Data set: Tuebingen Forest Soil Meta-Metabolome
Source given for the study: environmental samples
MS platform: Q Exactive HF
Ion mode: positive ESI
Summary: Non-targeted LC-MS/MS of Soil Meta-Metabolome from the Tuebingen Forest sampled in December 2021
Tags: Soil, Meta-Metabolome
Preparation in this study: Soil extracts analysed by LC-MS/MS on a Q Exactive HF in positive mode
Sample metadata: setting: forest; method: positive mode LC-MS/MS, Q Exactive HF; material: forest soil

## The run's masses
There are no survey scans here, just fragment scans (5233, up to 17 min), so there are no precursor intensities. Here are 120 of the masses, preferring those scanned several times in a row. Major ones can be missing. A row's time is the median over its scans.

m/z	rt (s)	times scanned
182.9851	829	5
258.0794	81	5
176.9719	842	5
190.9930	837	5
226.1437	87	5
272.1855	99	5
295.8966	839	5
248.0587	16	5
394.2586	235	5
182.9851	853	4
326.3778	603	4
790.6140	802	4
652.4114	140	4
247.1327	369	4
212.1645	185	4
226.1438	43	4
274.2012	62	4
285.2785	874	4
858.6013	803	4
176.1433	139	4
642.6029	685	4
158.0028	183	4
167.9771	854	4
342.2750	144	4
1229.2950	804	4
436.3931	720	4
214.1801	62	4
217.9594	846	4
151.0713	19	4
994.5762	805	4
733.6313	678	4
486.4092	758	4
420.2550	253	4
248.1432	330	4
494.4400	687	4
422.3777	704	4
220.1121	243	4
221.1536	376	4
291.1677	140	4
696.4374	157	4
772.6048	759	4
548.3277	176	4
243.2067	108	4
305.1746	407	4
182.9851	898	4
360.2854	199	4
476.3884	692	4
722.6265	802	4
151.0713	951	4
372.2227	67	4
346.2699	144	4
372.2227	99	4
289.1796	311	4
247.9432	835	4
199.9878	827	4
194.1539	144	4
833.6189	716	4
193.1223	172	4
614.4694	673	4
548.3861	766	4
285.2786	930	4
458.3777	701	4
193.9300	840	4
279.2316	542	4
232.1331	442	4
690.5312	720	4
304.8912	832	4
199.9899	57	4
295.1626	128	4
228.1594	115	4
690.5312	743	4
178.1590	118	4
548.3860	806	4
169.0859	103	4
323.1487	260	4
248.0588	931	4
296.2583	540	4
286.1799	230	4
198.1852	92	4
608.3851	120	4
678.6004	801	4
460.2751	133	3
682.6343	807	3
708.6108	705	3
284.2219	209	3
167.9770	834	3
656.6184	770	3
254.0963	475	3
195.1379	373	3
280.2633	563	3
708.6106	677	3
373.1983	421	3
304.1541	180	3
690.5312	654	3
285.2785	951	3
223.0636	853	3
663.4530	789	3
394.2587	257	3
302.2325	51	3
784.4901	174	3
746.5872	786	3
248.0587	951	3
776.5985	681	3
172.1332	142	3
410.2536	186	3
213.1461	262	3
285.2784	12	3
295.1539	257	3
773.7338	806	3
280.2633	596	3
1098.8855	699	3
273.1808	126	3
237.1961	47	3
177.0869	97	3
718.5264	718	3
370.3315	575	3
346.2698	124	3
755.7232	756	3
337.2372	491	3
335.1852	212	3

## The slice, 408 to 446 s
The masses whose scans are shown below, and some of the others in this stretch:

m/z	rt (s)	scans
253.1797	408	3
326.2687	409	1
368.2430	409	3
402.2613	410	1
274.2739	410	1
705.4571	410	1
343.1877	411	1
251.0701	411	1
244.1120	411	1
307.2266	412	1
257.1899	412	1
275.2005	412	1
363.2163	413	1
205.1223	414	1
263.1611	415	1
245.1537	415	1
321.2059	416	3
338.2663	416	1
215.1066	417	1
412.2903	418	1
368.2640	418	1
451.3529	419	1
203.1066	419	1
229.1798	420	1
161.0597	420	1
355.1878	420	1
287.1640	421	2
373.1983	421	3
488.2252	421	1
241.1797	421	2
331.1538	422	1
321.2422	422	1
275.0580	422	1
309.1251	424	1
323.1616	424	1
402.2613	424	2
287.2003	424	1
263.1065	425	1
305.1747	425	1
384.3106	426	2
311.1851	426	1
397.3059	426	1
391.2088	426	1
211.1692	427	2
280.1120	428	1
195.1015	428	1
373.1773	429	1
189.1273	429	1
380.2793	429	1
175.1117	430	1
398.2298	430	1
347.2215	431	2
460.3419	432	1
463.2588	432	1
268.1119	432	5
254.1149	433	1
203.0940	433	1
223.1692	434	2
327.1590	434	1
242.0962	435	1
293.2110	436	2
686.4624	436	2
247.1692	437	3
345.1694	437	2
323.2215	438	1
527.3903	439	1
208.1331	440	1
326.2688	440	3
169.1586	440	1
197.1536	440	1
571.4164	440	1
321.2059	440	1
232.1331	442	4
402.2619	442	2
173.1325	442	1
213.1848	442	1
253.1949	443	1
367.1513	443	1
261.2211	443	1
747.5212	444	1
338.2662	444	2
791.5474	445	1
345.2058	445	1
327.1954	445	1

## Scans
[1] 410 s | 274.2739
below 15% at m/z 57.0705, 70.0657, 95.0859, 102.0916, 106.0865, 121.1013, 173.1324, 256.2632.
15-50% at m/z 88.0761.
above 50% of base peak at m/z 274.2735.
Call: Ion formula C16H36NO2+; adduct and structure open.
Assigned peaks: m/z 57.0705 C4H9+ | m/z 95.0859 C7H11+ | m/z 256.2632 C16H34NO+ | m/z 274.2735 precursor

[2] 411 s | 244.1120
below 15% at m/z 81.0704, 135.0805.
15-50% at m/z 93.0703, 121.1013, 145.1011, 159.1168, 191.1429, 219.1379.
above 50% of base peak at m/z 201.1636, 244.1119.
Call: Small ions: 135.0805 C9H11O+, 93.0703 C7H9+, 81.0704 C6H9+.

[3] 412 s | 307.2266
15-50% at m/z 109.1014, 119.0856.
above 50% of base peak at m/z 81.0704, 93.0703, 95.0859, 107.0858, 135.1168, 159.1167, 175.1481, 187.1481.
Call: Likely formula C19H30O3 ([M+H]+, ion C19H31O3+).
Assigned peaks: m/z 81.0704 C6H9+ | m/z 93.0703 C7H9+ | m/z 95.0859 C7H11+ | m/z 107.0858 C8H11+ | m/z 109.1014 C8H13+ | m/z 119.0856 C9H11+ | m/z 135.1168 C10H15+ | m/z 175.1481 C13H19+ | m/z 187.1481 C14H19+

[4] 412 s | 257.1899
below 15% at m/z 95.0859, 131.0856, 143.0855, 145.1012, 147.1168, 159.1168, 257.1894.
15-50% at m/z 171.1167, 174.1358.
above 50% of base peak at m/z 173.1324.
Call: Ion formula C18H25O+; adduct and structure open.
Assigned peaks: m/z 95.0859 C7H11+ | m/z 143.0855 C11H11+ | m/z 171.1167 C13H15+ | m/z 173.1324 C13H17+ | m/z 257.1894 precursor

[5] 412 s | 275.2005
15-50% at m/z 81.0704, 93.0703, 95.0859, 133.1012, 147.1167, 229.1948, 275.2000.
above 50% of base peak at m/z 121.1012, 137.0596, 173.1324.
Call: Ion formula C18H27O2+; adduct and structure open.
Assigned peaks: m/z 81.0704 C6H9+ | m/z 93.0703 C7H9+ | m/z 95.0859 C7H11+ | m/z 137.0596 C8H9O2+ | m/z 173.1324 C13H17+ | m/z 229.1948 C17H25+ | m/z 275.2000 precursor

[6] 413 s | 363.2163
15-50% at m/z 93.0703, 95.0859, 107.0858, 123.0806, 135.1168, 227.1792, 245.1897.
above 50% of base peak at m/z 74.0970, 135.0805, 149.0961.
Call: Likely formula C21H30O5 ([M+H]+, ion C21H31O5+).
Assigned peaks: m/z 93.0703 C7H9+ | m/z 95.0859 C7H11+ | m/z 107.0858 C8H11+ | m/z 123.0806 C8H11O+ | m/z 135.0805 C9H11O+ | m/z 135.1168 C10H15+ | m/z 149.0961 C10H13O+ | m/z 227.1792 C17H23+ | m/z 245.1897 C17H25O+
Possible structures for C21H30O5 [M+H]+ (probability): CC1(COC(=O)CCC(=O)O)CCCC2(C)C3CCC(=O)C=C3CCC12 0.18 | C=CC1CCC23CCC(=O)C2C(C(C)CC3)C(OC(=O)COC(C)=O)C1 0.06 | not listed 0.76

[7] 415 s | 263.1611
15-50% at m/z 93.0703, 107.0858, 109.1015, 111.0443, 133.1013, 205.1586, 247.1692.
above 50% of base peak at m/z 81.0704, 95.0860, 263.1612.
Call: Ion formula probably C14H24NaO3+.
Assigned peaks: m/z 81.0704 C6H9+ | m/z 93.0703 C7H9+ | m/z 95.0860 C7H11+ | m/z 107.0858 C8H11+ | m/z 109.1015 C8H13+ | m/z 111.0443 C6H7O2+ | m/z 205.1586 C14H21O+ | m/z 263.1612 precursor

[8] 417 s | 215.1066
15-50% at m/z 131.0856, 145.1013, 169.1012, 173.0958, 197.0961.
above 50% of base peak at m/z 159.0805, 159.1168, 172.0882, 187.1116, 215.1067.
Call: Ion formula C14H15O2+; adduct and structure open.
Assigned peaks: m/z 159.0805 C11H11O+ | m/z 169.1012 C13H13+ | m/z 172.0882 C12H12O+• | m/z 173.0958 C12H13O+ | m/z 187.1116 C13H15O+ | m/z 197.0961 C14H13O+ | m/z 215.1067 precursor

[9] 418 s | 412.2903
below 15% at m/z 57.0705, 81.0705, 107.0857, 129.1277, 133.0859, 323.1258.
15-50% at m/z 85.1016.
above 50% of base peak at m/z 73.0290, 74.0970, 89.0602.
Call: Ion formula probably C19H42NO8+.
Assigned peaks: m/z 57.0705 C4H9+ | m/z 73.0290 C3H5O2+ | m/z 74.0970 C4H12N+ | m/z 81.0705 C6H9+ | m/z 85.1016 C6H13+ | m/z 89.0602 C4H9O2+ | m/z 107.0857 C8H11+ | m/z 129.1277 C8H17O+

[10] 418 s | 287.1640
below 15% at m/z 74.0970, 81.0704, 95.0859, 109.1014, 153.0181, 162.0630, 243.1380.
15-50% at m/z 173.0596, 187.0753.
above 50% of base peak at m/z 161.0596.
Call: Ion formula C18H23O3+; adduct and structure open.
Assigned peaks: m/z 81.0704 C6H9+ | m/z 95.0859 C7H11+ | m/z 109.1014 C8H13+ | m/z 161.0596 C10H9O2+ | m/z 173.0596 C11H9O2+ | m/z 187.0753 C12H11O2+ | m/z 243.1380 C16H19O2+
Possible structures for C18H22O3 [M+H]+ (probability): CC12CCC3c4ccc(O)cc4C(=O)CC3C1CCC2O 0.07 | 2-Hydroxyestrone, CC12CCC3c4cc(O)c(O)cc4CCC3C1CCC2=O 0.04 | CC1(C(=O)C=O)CCCC2(C)c3cc(O)ccc3CCC12 0.03 | not listed 0.86

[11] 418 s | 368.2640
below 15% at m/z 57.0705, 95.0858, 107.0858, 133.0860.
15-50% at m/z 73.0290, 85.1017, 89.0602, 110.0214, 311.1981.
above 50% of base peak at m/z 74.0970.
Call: Ion formula probably C17H38NO7+. This spectrum alone may not be enough to confirm it.
Assigned peaks: m/z 57.0705 C4H9+ | m/z 73.0290 C3H5O2+ | m/z 85.1017 C6H13+ | m/z 89.0602 C4H9O2+ | m/z 95.0858 C7H11+ | m/z 107.0858 C8H11+

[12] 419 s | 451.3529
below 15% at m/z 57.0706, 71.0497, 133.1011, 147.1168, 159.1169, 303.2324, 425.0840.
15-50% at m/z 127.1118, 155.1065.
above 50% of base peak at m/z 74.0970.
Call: Ion formula probably C26H47N2O4+. Another ion of the same compound would help confirm this.
Assigned peaks: m/z 57.0706 C4H9+ | m/z 71.0497 C4H7O+ | m/z 74.0970 C4H12N+ | m/z 127.1118 C8H15O+ | m/z 155.1065 C9H15O2+ | m/z 303.2324 C20H31O2+

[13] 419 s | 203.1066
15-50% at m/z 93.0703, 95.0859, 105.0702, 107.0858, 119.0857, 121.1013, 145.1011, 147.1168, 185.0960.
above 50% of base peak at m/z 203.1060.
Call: Ion formula C13H15O2+; adduct and structure open.
Assigned peaks: m/z 93.0703 C7H9+ | m/z 95.0859 C7H11+ | m/z 105.0702 C8H9+ | m/z 107.0858 C8H11+ | m/z 119.0857 C9H11+ | m/z 185.0960 C13H13O+ | m/z 203.1060 precursor

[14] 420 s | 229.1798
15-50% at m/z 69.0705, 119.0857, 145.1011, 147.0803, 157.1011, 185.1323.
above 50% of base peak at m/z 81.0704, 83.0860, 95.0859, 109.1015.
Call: Ion formula C13H25O3+; adduct and structure open.
Assigned peaks: m/z 69.0705 C5H9+ | m/z 81.0704 C6H9+ | m/z 83.0860 C6H11+ | m/z 95.0859 C7H11+ | m/z 109.1015 C8H13+ | m/z 119.0857 C9H11+

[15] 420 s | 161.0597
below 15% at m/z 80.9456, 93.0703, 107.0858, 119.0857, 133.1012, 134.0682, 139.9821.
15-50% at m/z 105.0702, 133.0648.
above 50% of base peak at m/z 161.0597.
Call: Ion formula C10H9O2+; adduct and structure open.
Assigned peaks: m/z 105.0702 C8H9+ | m/z 133.0648 C9H9O+ | m/z 161.0597 precursor
Possible structures (probability): 2-Methoxycinnamic acid, COc1ccccc1C=CC(=O)O as [M+H-H2O]+ 0.08 | 6-Methylcoumarin, Cc1ccc2oc(=O)ccc2c1 as [M+H]+ 0.03 | not listed 0.89

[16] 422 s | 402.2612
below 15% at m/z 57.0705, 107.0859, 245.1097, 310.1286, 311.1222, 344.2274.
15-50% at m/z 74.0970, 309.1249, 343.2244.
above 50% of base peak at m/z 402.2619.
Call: Ion formula C22H37NNaO4+; adduct and structure open. Another ion of the same compound would help confirm this.
Assigned peaks: m/z 57.0705 C4H9+ | m/z 74.0970 C4H12N+ | m/z 107.0859 C8H11+ | m/z 343.2244 C20H32NaO3+ | m/z 402.2619 precursor

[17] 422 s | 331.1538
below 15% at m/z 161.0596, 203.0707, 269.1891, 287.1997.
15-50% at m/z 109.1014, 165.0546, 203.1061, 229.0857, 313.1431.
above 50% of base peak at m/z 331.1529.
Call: Ion formula C19H23O5+; adduct and structure open.
Assigned peaks: m/z 109.1014 C8H13+ | m/z 161.0596 C10H9O2+ | m/z 165.0546 C9H9O3+ | m/z 203.0707 C12H11O3+ | m/z 203.1061 C13H15O2+ | m/z 229.0857 C14H13O3+ | m/z 313.1431 C19H21O4+ | m/z 331.1529 precursor

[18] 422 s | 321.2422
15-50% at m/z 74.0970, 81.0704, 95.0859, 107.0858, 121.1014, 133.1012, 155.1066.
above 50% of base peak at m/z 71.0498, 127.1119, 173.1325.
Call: Likely formula C20H32O3 ([M+H]+, ion C20H33O3+).
Assigned peaks: m/z 71.0498 C4H7O+ | m/z 81.0704 C6H9+ | m/z 95.0859 C7H11+ | m/z 107.0858 C8H11+ | m/z 127.1119 C8H15O+ | m/z 155.1066 C9H15O2+ | m/z 173.1325 C13H17+

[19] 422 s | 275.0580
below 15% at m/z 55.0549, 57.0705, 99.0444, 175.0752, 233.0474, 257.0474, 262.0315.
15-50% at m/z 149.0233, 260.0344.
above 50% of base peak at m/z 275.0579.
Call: Ranked ion formulas (unconfirmed): C13H12N2O3P+ 0.09. Losses from the precursor: H2O to 257.0474, C2H2O to 233.0474. Small ions: 99.0444 C5H7O2+.

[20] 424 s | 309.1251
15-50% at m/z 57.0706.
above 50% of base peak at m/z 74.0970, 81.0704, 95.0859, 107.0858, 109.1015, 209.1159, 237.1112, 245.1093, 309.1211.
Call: Losses from the precursor: CH2O2 + H2O to 245.1093. Small ions: 109.1015 C8H13+, 107.0858 C8H11+, 95.0859 C7H11+, 81.0704 C6H9+, 74.0970 C4H12N+.

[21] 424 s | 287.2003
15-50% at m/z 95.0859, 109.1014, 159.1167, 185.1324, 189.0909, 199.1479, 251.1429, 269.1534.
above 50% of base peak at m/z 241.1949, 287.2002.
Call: Ion formula C19H27O2+; adduct and structure open.
Assigned peaks: m/z 95.0859 C7H11+ | m/z 109.1014 C8H13+ | m/z 185.1324 C14H17+ | m/z 189.0909 C12H13O2+ | m/z 199.1479 C15H19+ | m/z 241.1949 C18H25+ | m/z 287.2002 precursor

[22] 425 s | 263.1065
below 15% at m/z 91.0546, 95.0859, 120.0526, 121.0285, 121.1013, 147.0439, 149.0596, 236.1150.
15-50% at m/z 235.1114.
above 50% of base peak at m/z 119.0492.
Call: Ion formula C18H15O2+; adduct and structure open.
Assigned peaks: m/z 91.0546 C7H7+ | m/z 119.0492 C8H7O+ | m/z 147.0439 C9H7O2+ | m/z 149.0596 C9H9O2+ | m/z 235.1114 C17H15O+

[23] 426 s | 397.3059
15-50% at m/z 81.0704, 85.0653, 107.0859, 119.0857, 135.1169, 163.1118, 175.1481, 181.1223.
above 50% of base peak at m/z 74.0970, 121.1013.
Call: Ion formula probably C22H41N2O4+.
Assigned peaks: m/z 74.0970 C4H12N+ | m/z 81.0704 C6H9+ | m/z 85.0653 C5H9O+ | m/z 107.0859 C8H11+ | m/z 119.0857 C9H11+ | m/z 135.1169 C10H15+ | m/z 163.1118 C11H15O+ | m/z 175.1481 C13H19+ | m/z 181.1223 C11H17O2+

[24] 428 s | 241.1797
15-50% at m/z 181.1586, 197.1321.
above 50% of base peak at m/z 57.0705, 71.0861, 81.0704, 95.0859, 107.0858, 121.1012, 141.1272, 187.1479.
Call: Ion formula probably C14H25O3+.
Assigned peaks: m/z 57.0705 C4H9+ | m/z 71.0861 C5H11+ | m/z 81.0704 C6H9+ | m/z 95.0859 C7H11+ | m/z 107.0858 C8H11+ | m/z 141.1272 C9H17O+ | m/z 181.1586 C12H21O+ | m/z 187.1479 C14H19+

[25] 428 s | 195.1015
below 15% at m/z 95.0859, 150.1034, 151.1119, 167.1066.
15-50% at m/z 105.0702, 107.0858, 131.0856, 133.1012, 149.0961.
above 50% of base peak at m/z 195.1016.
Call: Ion formula C11H15O3+; adduct and structure open.
Assigned peaks: m/z 95.0859 C7H11+ | m/z 105.0702 C8H9+ | m/z 107.0858 C8H11+ | m/z 149.0961 C10H13O+ | m/z 150.1034 C10H14O+• | m/z 151.1119 C10H15O+ | m/z 167.1066 C10H15O2+ | m/z 195.1016 precursor

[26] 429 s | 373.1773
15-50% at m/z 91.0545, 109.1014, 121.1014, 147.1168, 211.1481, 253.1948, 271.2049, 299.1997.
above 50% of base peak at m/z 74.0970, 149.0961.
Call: Likely formula C20H30O4 ([M+K]+, ion C20H30KO4+). Another ion of the same compound would help confirm this.
Assigned peaks: m/z 91.0545 C7H7+ | m/z 109.1014 C8H13+ | m/z 149.0961 C10H13O+ | m/z 211.1481 C16H19+ | m/z 253.1948 C19H25+

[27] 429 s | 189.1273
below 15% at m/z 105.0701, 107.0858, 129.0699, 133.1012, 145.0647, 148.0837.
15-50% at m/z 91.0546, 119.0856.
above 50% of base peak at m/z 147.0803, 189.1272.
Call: Ion formula C13H17O+; adduct and structure open.
Assigned peaks: m/z 91.0546 C7H7+ | m/z 105.0701 C8H9+ | m/z 107.0858 C8H11+ | m/z 119.0856 C9H11+ | m/z 129.0699 C10H9+ | m/z 145.0647 C10H9O+ | m/z 147.0803 C10H11O+ | m/z 189.1272 precursor

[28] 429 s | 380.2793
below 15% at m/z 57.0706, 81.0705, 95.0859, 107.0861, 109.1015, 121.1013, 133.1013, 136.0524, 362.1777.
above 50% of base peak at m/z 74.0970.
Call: Ion formula C22H38NO4+; adduct and structure open.
Assigned peaks: m/z 57.0706 C4H9+ | m/z 74.0970 C4H12N+ | m/z 81.0705 C6H9+ | m/z 95.0859 C7H11+ | m/z 107.0861 C8H11+ | m/z 109.1015 C8H13+

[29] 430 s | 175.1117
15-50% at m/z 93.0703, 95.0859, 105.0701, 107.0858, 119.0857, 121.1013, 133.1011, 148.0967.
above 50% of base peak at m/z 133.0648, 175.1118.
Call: Ion formula C12H15O+; adduct and structure open.
Assigned peaks: m/z 93.0703 C7H9+ | m/z 95.0859 C7H11+ | m/z 105.0701 C8H9+ | m/z 107.0858 C8H11+ | m/z 119.0857 C9H11+ | m/z 133.0648 C9H9O+ | m/z 175.1118 precursor

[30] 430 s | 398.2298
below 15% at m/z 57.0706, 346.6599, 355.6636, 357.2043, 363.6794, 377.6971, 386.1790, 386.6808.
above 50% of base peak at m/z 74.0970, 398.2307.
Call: Likely formula C22H33NO4 ([M+Na]+, ion C22H33NNaO4+). A better scan would help confirm this.
Assigned peaks: m/z 57.0706 C4H9+ | m/z 74.0970 C4H12N+ | m/z 357.2043 C20H30NaO4+ | m/z 398.2307 precursor

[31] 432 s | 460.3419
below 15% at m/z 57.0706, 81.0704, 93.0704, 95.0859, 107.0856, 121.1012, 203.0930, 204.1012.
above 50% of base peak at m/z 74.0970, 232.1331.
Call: Ion formula probably C28H46NO4+.
Assigned peaks: m/z 57.0706 C4H9+ | m/z 74.0970 C4H12N+ | m/z 81.0704 C6H9+ | m/z 93.0704 C7H9+ | m/z 95.0859 C7H11+ | m/z 107.0856 C8H11+ | m/z 204.1012 C12H14NO2+ | m/z 232.1331 C14H18NO2+

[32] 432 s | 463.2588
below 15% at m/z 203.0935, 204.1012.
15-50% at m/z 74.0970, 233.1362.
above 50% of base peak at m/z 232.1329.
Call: Ion formula probably C28H35N2O4+.
Assigned peaks: m/z 74.0970 C4H12N+ | m/z 203.0935 C12H13NO2+• | m/z 232.1329 C14H18NO2+

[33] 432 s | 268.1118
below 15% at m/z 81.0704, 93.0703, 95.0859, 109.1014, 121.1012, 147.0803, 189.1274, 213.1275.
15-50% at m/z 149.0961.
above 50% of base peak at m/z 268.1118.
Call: Small ions: 149.0961 C10H13O+, 147.0803 C10H11O+, 109.1014 C8H13+, 95.0859 C7H11+, 93.0703 C7H9+, 81.0704 C6H9+.

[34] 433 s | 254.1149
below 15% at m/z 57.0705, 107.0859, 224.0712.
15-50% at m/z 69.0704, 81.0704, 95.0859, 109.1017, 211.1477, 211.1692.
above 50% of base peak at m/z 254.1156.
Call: Ion formula probably C14H17NNaO2+. Another ion of the same compound would help confirm this.
Assigned peaks: m/z 57.0705 C4H9+ | m/z 69.0704 C5H9+ | m/z 81.0704 C6H9+ | m/z 95.0859 C7H11+ | m/z 107.0859 C8H11+ | m/z 109.1017 C8H13+ | m/z 254.1156 precursor

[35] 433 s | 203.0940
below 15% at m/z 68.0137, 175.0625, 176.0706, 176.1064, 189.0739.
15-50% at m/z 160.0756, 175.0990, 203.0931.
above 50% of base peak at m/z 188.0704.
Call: Losses from the precursor: CO to 175.0990. Small ions: 160.0756 C10H10NO+.

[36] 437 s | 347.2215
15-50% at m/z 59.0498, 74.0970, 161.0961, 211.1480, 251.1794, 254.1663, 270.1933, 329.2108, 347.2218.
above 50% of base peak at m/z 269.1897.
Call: Likely formula C21H30O4 ([M+H]+, ion C21H31O4+).
Assigned peaks: m/z 59.0498 C3H7O+ | m/z 161.0961 C11H13O+ | m/z 211.1480 C16H19+ | m/z 251.1794 C19H23+ | m/z 254.1663 C18H22O+• | m/z 269.1897 C19H25O+ | m/z 329.2108 C21H29O3+ | m/z 347.2218 precursor

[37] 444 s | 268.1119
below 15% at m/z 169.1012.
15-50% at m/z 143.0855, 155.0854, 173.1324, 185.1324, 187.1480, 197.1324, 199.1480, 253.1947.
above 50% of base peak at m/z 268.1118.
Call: Small ions: 143.0855 C11H11+.

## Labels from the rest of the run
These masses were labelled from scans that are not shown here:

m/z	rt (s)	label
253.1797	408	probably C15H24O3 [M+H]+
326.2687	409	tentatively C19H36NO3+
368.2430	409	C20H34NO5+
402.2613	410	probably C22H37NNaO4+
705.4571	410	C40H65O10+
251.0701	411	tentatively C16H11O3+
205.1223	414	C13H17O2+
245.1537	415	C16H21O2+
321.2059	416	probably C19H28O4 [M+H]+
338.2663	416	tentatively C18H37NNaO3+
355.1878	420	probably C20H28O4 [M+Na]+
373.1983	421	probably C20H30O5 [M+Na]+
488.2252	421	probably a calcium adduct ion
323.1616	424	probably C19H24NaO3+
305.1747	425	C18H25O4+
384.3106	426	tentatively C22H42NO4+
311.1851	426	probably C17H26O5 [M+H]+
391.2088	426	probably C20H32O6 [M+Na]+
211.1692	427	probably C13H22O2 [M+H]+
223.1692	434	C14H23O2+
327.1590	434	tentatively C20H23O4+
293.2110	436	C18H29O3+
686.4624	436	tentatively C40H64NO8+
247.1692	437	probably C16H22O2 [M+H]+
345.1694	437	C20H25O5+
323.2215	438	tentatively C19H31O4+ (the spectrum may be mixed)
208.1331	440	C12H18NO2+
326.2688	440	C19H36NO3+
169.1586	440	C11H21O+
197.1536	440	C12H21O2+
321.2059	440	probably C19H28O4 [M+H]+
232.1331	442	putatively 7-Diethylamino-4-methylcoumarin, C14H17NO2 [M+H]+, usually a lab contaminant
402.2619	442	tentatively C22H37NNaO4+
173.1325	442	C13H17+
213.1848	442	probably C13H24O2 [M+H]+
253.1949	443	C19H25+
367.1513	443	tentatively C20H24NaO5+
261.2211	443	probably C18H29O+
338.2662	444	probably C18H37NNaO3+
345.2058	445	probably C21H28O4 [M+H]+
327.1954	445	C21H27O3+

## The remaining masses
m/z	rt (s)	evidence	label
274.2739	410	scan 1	C16H36NO2+
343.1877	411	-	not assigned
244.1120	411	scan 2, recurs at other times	not assigned (perhaps background, or a peak's tail)
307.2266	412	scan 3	probably C19H30O3 [M+H]+
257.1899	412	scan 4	C18H25O+
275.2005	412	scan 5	C18H27O2+
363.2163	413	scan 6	probably C21H30O5 [M+H]+
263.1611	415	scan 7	tentatively C14H24NaO3+
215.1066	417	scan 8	C14H15O2+
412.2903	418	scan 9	tentatively C19H42NO8+
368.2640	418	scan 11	tentatively C17H38NO7+
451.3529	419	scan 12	tentatively C26H47N2O4+
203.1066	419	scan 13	C13H15O2+
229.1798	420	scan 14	C13H25O3+
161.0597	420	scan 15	C10H9O2+
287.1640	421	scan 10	C18H23O3+
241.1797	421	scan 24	tentatively C14H25O3+
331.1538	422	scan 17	C19H23O5+
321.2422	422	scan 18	probably C20H32O3 [M+H]+
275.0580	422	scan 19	not assigned
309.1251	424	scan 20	not assigned
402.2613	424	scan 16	probably C22H37NNaO4+
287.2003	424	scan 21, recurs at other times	C19H27O2+ (perhaps background, or a peak's tail)
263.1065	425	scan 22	C18H15O2+
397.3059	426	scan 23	tentatively C22H41N2O4+
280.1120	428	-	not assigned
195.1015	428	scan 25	C11H15O3+
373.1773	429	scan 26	probably C20H30O4 [M+K]+
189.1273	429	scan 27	C13H17O+
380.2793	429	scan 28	C22H38NO4+
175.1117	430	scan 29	C12H15O+
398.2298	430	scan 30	probably C22H33NO4 [M+Na]+
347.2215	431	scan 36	probably C21H30O4 [M+H]+
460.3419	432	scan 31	tentatively C28H46NO4+
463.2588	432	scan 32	tentatively C28H35N2O4+
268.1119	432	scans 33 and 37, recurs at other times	not assigned (perhaps background, or a peak's tail)
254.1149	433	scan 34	tentatively C14H17NNaO2+
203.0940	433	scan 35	not assigned
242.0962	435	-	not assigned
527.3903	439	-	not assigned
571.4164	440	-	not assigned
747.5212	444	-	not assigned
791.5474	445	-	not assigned